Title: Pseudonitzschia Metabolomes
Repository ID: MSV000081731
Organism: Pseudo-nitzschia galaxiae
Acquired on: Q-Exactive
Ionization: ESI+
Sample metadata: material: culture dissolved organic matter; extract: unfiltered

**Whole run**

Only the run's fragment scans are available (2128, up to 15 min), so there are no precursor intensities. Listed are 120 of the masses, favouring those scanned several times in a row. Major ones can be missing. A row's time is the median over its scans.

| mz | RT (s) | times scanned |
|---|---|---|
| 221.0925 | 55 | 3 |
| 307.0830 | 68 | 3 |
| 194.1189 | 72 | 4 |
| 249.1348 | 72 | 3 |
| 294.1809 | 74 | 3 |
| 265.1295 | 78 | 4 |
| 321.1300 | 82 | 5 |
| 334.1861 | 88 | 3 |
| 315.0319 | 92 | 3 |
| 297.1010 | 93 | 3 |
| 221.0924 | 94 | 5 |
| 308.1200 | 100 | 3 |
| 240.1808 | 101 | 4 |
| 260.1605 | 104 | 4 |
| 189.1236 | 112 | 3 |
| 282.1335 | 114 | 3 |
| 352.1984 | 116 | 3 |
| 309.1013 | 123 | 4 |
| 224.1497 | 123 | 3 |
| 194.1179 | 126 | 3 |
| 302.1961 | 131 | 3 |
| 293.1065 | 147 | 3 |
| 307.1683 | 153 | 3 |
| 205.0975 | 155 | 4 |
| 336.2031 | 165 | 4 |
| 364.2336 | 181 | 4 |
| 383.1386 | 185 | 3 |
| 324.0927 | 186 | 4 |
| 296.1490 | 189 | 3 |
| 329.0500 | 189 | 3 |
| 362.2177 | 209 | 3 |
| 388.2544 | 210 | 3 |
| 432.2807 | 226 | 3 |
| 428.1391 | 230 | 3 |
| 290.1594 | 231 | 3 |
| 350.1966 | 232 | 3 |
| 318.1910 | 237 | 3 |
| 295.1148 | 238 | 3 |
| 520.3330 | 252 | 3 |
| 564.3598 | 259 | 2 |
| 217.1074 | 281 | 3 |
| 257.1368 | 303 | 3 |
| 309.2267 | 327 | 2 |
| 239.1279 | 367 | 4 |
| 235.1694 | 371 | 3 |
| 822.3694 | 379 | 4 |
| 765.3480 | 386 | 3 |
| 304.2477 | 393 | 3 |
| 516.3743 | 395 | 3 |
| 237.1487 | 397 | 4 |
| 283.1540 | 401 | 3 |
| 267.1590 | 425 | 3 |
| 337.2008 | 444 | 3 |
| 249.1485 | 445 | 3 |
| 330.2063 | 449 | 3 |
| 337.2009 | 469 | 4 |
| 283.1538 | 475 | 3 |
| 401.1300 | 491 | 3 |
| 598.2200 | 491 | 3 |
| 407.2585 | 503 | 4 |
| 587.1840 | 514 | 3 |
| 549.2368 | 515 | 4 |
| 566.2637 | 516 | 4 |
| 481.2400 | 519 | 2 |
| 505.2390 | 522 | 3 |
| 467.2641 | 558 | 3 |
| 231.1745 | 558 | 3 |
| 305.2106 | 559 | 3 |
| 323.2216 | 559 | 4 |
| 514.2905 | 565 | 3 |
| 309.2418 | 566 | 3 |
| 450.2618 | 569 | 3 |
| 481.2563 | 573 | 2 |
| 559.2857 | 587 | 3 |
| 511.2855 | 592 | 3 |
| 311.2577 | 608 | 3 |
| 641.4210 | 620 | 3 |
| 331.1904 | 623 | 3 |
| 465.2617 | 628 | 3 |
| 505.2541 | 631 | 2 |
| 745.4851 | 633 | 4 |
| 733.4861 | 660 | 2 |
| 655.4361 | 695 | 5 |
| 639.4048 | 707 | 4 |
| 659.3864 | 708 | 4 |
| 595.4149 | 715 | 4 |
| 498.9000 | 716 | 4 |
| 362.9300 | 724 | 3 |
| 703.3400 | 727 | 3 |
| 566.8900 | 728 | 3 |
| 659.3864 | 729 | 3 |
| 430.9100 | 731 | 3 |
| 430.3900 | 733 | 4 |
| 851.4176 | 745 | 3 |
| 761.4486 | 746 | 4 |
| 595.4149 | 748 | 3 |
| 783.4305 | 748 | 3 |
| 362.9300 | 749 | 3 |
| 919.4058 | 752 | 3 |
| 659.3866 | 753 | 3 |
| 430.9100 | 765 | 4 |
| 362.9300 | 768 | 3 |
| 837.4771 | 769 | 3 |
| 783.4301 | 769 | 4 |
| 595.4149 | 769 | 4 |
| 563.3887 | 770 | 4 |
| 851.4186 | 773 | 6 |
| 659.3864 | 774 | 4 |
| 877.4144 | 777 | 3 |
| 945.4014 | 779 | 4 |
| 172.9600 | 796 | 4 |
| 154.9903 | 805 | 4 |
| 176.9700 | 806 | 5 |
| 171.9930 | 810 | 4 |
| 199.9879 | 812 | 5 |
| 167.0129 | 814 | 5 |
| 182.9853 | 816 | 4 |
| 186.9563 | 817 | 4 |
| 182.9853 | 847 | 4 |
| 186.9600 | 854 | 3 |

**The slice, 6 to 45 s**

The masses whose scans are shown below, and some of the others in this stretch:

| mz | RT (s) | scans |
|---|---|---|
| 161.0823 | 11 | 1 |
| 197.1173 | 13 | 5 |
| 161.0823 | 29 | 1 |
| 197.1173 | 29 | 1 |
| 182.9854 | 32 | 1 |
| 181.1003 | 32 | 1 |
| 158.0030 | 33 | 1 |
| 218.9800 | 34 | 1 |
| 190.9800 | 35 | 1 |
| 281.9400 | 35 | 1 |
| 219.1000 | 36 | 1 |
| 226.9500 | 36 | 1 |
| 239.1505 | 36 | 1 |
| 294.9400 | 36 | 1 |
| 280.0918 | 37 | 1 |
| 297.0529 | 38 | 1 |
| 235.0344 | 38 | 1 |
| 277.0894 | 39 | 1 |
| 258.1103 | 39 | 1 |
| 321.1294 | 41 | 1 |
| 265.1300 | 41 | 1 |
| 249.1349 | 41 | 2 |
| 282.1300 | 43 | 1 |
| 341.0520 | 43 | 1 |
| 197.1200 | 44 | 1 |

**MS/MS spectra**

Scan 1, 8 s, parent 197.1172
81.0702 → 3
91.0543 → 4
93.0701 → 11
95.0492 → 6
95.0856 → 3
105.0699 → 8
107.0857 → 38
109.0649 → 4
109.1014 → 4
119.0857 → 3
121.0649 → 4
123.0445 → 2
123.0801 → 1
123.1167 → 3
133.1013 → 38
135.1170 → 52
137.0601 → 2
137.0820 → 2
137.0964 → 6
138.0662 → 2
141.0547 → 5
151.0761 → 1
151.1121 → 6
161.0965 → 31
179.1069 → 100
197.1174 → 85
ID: [M+H]+ of Loliolide (C11H16O3); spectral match. CC1(C)CC(O)CC2(C)OC(=O)C=C12 Isomers are not excluded. (Organoheterocyclic compounds > Benzofurans).
Annotated peaks:
  197.1174: precursor
  179.1069: C11H15O2+
  161.0965: C11H13O+
  151.1121: C10H15O+
  151.0761: C9H11O2+
  137.0964: C9H13O+
  137.0601: C8H9O2+
  135.1170: C10H15+
  133.1013: C10H13+
  123.1167: C9H15+
  123.0801: C8H11O+
  123.0445: C7H7O2+
  121.0649: C8H9O+
  119.0857: C9H11+
  109.1014: C8H13+
  109.0649: C7H9O+
  107.0857: C8H11+
  105.0699: C8H9+
  95.0856: C7H11+
  95.0492: C6H7O+
  93.0701: C7H9+
  91.0543: C7H7+
  81.0702: C6H9+

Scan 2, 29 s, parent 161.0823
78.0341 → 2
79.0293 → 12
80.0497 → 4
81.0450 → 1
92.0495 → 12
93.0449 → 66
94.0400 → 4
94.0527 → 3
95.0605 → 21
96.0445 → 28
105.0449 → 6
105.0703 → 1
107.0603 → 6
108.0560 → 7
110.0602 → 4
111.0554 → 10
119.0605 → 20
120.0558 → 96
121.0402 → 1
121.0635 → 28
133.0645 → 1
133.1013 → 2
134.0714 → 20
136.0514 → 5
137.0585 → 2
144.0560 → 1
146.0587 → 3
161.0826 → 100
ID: The ion is C8H9N4+. Estimated probability 1.00.
Annotated peaks:
  161.0826: precursor
  134.0714: C7H8N3+
  121.0635: C6H7N3+•
  120.0558: C6H6N3+
  119.0605: C7H7N2+
  108.0560: C5H6N3+
  107.0603: C6H7N2+
  105.0449: C6H5N2+
  95.0605: C5H7N2+
  94.0400: C4H4N3+
  93.0449: C5H5N2+
  92.0495: C6H6N+
  80.0497: C5H6N+
  79.0293: C4H3N2+

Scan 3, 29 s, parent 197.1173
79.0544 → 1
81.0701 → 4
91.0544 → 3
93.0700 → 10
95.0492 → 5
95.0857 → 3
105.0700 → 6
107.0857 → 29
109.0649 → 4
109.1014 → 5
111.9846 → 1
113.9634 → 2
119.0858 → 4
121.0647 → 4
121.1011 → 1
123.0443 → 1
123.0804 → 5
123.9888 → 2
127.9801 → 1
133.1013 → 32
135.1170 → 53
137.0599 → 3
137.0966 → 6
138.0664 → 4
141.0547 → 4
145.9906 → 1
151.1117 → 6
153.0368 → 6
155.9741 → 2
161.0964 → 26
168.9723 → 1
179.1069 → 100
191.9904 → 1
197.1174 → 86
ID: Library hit: Loliolide; C11H16O3; [M+H]+; CC1(C)CC(O)CC2(C)OC(=O)C=C12. Belongs to Organoheterocyclic compounds > Benzofurans.
Annotated peaks:
  197.1174: precursor
  179.1069: C11H15O2+
  161.0964: C11H13O+
  151.1117: C10H15O+
  137.0966: C9H13O+
  137.0599: C8H9O2+
  135.1170: C10H15+
  133.1013: C10H13+
  123.0804: C8H11O+
  123.0443: C7H7O2+
  121.0647: C8H9O+
  119.0858: C9H11+
  109.1014: C8H13+
  109.0649: C7H9O+
  107.0857: C8H11+
  105.0700: C8H9+
  95.0857: C7H11+
  95.0492: C6H7O+
  93.0700: C7H9+
  91.0544: C7H7+
  81.0701: C6H9+
  79.0544: C6H7+

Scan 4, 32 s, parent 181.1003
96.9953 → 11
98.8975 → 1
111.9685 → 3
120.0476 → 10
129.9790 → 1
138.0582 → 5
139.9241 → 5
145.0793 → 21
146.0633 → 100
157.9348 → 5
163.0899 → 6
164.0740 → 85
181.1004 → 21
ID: C6H17N2O2S+; most likely C6H16N2O2S as [M+H]+. No structure assigned. Estimated probability 0.77.
Annotated peaks:
  181.1004: precursor
  164.0740: C6H14NO2S+
  163.0899: C6H15N2OS+
  146.0633: C6H12NOS+
  145.0793: C6H13N2S+
  138.0582: C4H12NO2S+
  120.0476: C4H10NOS+

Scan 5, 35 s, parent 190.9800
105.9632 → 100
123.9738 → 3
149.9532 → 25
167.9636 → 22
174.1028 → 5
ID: Reads as inorganic or metal-containing ion. Estimated probability 0.80.

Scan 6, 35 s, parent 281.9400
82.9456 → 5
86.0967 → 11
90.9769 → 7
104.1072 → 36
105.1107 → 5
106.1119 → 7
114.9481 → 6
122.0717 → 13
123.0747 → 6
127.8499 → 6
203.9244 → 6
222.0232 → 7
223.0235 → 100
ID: Reads as inorganic or metal-containing ion. A better scan would help confirm this. Estimated probability 0.78.

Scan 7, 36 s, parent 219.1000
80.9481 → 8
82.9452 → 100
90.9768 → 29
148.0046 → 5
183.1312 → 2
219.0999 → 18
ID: Best ion formula, uncertain: C11H16NaO3+. Another ion of the same compound would help confirm this. Some main peaks are unassigned, so the spectrum may be mixed.

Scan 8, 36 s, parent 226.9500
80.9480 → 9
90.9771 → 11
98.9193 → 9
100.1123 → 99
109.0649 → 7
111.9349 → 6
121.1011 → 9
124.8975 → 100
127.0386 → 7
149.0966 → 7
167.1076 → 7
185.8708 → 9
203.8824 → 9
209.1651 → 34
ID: Reads as salt cluster ion. Estimated probability 0.80.

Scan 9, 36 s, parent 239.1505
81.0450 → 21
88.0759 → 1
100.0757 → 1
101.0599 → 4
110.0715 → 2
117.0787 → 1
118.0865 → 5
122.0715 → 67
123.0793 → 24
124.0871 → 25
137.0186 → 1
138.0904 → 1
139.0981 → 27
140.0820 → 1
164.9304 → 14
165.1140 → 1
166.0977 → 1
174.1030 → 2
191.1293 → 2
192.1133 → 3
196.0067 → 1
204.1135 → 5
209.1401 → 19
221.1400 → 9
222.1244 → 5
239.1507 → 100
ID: The ion is C11H19N4O2+. Estimated probability 0.99. Class: Diazines.
Annotated peaks:
  239.1507: precursor
  222.1244: C11H16N3O2+
  209.1401: C10H17N4O+
  204.1135: C11H14N3O+
  192.1133: C10H14N3O+
  139.0981: C6H11N4+
  124.0871: C6H10N3+
  123.0793: C6H9N3+•
  122.0715: C6H8N3+
  118.0865: C5H12NO2+
  101.0599: C5H9O2+
  81.0450: C4H5N2+

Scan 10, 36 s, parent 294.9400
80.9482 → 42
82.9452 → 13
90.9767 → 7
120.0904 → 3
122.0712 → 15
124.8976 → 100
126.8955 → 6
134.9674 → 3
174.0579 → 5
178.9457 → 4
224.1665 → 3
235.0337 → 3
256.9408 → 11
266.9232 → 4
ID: Reads as salt cluster ion. Estimated probability 0.80.

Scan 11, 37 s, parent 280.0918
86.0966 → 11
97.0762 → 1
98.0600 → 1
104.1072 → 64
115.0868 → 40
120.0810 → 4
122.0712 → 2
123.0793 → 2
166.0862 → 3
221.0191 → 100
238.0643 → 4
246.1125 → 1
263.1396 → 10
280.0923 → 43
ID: Best structure, with high confidence: Glycero-3-phosphocholine, C[N+](C)(C)CCOP(=O)([O-])OCC(O)CO (C8H20NO6P, [M+Na]+). Estimated probability 0.95. Class: Glycerophospholipids.
Annotated peaks:
  280.0923: precursor
  221.0191: C5H11NaO6P+ from *CCOP(=O)([O-])OCC(O)CO
  104.1072: C5H14NO+ choline
  86.0966: C5H12N+
Ranked candidates for C8H20NO6P [M+Na]+:
  Glycero-3-phosphocholine, C[N+](C)(C)CCOP(=O)([O-])OCC(O)CO (0.95)
  none of these (0.05)

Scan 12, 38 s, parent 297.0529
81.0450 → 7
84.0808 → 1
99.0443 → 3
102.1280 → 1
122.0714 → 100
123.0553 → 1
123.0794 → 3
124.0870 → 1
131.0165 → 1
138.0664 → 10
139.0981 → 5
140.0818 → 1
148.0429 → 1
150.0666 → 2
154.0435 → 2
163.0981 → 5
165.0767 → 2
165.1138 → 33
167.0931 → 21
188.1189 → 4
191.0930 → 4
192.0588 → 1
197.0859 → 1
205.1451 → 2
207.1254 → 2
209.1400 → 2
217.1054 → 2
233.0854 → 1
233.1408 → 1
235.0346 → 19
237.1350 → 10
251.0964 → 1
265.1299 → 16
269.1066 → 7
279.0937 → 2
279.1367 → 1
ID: Low-mass fragments fit 81.0450 C4H5N2+. No confident formula. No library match.

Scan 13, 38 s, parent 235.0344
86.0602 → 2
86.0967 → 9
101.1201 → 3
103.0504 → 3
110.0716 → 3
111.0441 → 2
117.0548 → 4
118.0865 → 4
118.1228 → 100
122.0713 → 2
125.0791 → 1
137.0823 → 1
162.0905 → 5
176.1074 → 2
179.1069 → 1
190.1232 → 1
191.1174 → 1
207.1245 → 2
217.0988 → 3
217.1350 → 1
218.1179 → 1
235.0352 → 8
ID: No confident formula. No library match.

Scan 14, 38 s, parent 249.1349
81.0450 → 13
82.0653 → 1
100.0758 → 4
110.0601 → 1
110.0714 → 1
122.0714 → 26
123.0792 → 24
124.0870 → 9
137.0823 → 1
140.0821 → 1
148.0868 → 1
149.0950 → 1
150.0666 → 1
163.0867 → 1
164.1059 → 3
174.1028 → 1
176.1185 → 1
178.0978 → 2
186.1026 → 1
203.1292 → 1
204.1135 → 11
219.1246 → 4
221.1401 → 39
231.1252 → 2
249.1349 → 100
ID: C12H17N4O2+; most likely C12H16N4O2 as [M+H]+. No structure assigned. Estimated probability 0.85. Class: Diazines.
Annotated peaks:
  249.1349: precursor
  231.1252: C12H15N4O+
  219.1246: C11H15N4O+
  204.1135: C11H14N3O+
  178.0978: C9H12N3O+
  124.0870: C6H10N3+
  123.0792: C6H9N3+•
  122.0714: C6H8N3+
  100.0758: C5H10NO+
  81.0450: C4H5N2+
Ranked candidates for C12H16N4O2 [M+H]+:
  CC(=CC=CO)N(C=O)Cc1cnc(C)nc1N (in silico) (0.13)
  none of these (0.87)

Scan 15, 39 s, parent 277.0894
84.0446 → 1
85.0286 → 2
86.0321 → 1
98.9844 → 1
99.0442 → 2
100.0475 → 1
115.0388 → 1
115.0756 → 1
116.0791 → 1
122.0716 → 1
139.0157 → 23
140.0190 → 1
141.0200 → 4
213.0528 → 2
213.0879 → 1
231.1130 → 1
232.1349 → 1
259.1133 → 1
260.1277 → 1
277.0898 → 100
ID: C9H18NaO8+; most likely C9H18O8 as [M+Na]+. No structure assigned. Another ion of the same compound would help confirm this. Estimated probability 0.81.
Annotated peaks:
  277.0898: precursor
  99.0442: C5H7O2+
  85.0286: C4H5O2+

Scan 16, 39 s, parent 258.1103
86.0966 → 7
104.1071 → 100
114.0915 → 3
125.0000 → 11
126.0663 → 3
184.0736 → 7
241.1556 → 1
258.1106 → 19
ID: Elutes with scan 11, and the two masses fit one molecule, C8H20NO6P, as [M+Na]+ there and [M+H]+ here. Without that clue: Ranked ion formulas (unconfirmed): C8H21NO6P+ 0.65; C10H21KNO4+ 0.23. Under C8H21NO6P+: fragment formulas: 184.0736 C5H15NO4P+, 125.0000 C2H6O4P+, 104.1071 C5H14NO+, 86.0966 C5H12N+. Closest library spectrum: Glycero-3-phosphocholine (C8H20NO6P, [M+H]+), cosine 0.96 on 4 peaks; too weak to name it.

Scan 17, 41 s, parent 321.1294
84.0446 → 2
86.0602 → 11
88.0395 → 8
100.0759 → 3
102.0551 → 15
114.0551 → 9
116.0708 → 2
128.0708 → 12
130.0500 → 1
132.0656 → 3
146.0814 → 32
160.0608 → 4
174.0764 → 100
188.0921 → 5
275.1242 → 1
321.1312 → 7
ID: C12H21N2O8+; most likely C12H20N2O8 as [M+H]+. No structure assigned. Estimated probability 0.99. Class: Carboxylic acids and derivatives.
Annotated peaks:
  321.1312: precursor
  188.0921: C8H14NO4+
  174.0764: C7H12NO4+
  160.0608: C6H10NO4+
  146.0814: C6H12NO3+
  128.0708: C6H10NO2+
  114.0551: C5H8NO2+
  102.0551: C4H8NO2+
  88.0395: C3H6NO2+
  86.0602: C4H8NO+
Ranked candidates for C12H20N2O8 [M+H]+:
  COC(=O)CN(CCN(CC(=O)O)CC(=O)OC)CC(=O)O (0.15)
  CC(C(=O)O)N(CCN(CC(=O)O)C(C)C(=O)O)CC(=O)O (0.07)
  O=C(O)CCN(CCN(CCC(=O)O)CC(=O)O)CC(=O)O (0.04)
  none of these (0.74)

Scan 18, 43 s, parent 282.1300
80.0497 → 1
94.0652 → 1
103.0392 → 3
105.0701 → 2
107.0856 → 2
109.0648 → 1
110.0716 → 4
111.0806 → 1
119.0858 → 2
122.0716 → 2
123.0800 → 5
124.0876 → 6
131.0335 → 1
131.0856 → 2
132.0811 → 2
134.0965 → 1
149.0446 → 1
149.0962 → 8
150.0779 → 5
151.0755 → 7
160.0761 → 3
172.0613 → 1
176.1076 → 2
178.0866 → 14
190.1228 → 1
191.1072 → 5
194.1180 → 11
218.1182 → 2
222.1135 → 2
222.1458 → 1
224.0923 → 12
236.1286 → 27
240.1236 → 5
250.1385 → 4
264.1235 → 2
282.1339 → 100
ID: Low-mass fragments fit 150.0779 C6H8N5+, 132.0811 C9H10N+, 131.0856 C10H11+, 119.0858 C9H11+, 107.0856 C8H11+, 105.0701 C8H9+, 103.0392 C4H7O3+. No confident formula. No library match.

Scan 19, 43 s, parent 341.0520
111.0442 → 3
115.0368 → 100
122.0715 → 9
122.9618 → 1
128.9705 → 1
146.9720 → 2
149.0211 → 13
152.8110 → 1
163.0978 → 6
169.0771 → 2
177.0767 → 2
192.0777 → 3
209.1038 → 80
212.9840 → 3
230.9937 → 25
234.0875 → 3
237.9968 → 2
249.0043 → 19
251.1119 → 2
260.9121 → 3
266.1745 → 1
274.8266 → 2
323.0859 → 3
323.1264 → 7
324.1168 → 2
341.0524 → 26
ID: C9H18NaO10S+; most likely C9H18O10S as [M+Na]+. No structure assigned. Estimated probability 0.81.
Annotated peaks:
  341.0524: precursor
  249.0043: C6H10NaO7S+
  115.0368: C3H8NaO3+
Ranked candidates for C9H18O10S [M+Na]+:
  O=S(=O)(O)CC1OC(OCC(O)CO)C(O)C(O)C1O (0.14)
  none of these (0.86)

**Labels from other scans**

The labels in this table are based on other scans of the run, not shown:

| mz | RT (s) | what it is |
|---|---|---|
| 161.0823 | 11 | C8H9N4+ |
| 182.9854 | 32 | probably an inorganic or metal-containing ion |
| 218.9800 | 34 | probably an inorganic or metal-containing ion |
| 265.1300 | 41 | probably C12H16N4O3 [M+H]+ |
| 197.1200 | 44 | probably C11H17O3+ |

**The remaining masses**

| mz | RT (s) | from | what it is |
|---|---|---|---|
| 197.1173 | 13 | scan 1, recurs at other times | putatively Loliolide, C11H16O3 [M+H]+ (perhaps background, or a peak's tail) |
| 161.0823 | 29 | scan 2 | C8H9N4+ |
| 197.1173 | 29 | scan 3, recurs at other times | putatively Loliolide, C11H16O3 [M+H]+ (perhaps background, or a peak's tail) |
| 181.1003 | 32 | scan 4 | probably C6H16N2O2S [M+H]+ |
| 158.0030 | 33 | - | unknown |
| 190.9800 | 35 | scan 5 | probably an inorganic or metal-containing ion |
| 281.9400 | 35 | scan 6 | probably an inorganic or metal-containing ion |
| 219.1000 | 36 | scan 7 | tentatively C11H16NaO3+ (the spectrum may be mixed) |
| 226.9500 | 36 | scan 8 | probably a salt cluster ion |
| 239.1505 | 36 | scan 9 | C11H19N4O2+ |
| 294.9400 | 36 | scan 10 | probably a salt cluster ion |
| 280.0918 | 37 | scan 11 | Glycero-3-phosphocholine, C8H20NO6P [M+Na]+ |
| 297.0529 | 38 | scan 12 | unknown |
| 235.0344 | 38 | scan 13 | unknown |
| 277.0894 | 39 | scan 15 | probably C9H18O8 [M+Na]+ |
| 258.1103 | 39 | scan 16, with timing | probably [M+H]+ of the molecule that gives 280.0918 (Glycero-3-phosphocholine) |
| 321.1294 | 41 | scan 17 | probably C12H20N2O8 [M+H]+ |
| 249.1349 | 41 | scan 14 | probably C12H16N4O2 [M+H]+ |
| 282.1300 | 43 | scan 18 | unknown |
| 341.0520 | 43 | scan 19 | probably C9H18O10S [M+Na]+ |

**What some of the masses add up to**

- At 37 s, 2 masses probably come from one molecule, Glycero-3-phosphocholine (C8H20NO6P): 280.0918 [M+Na]+ and 258.1103 [M+H]+.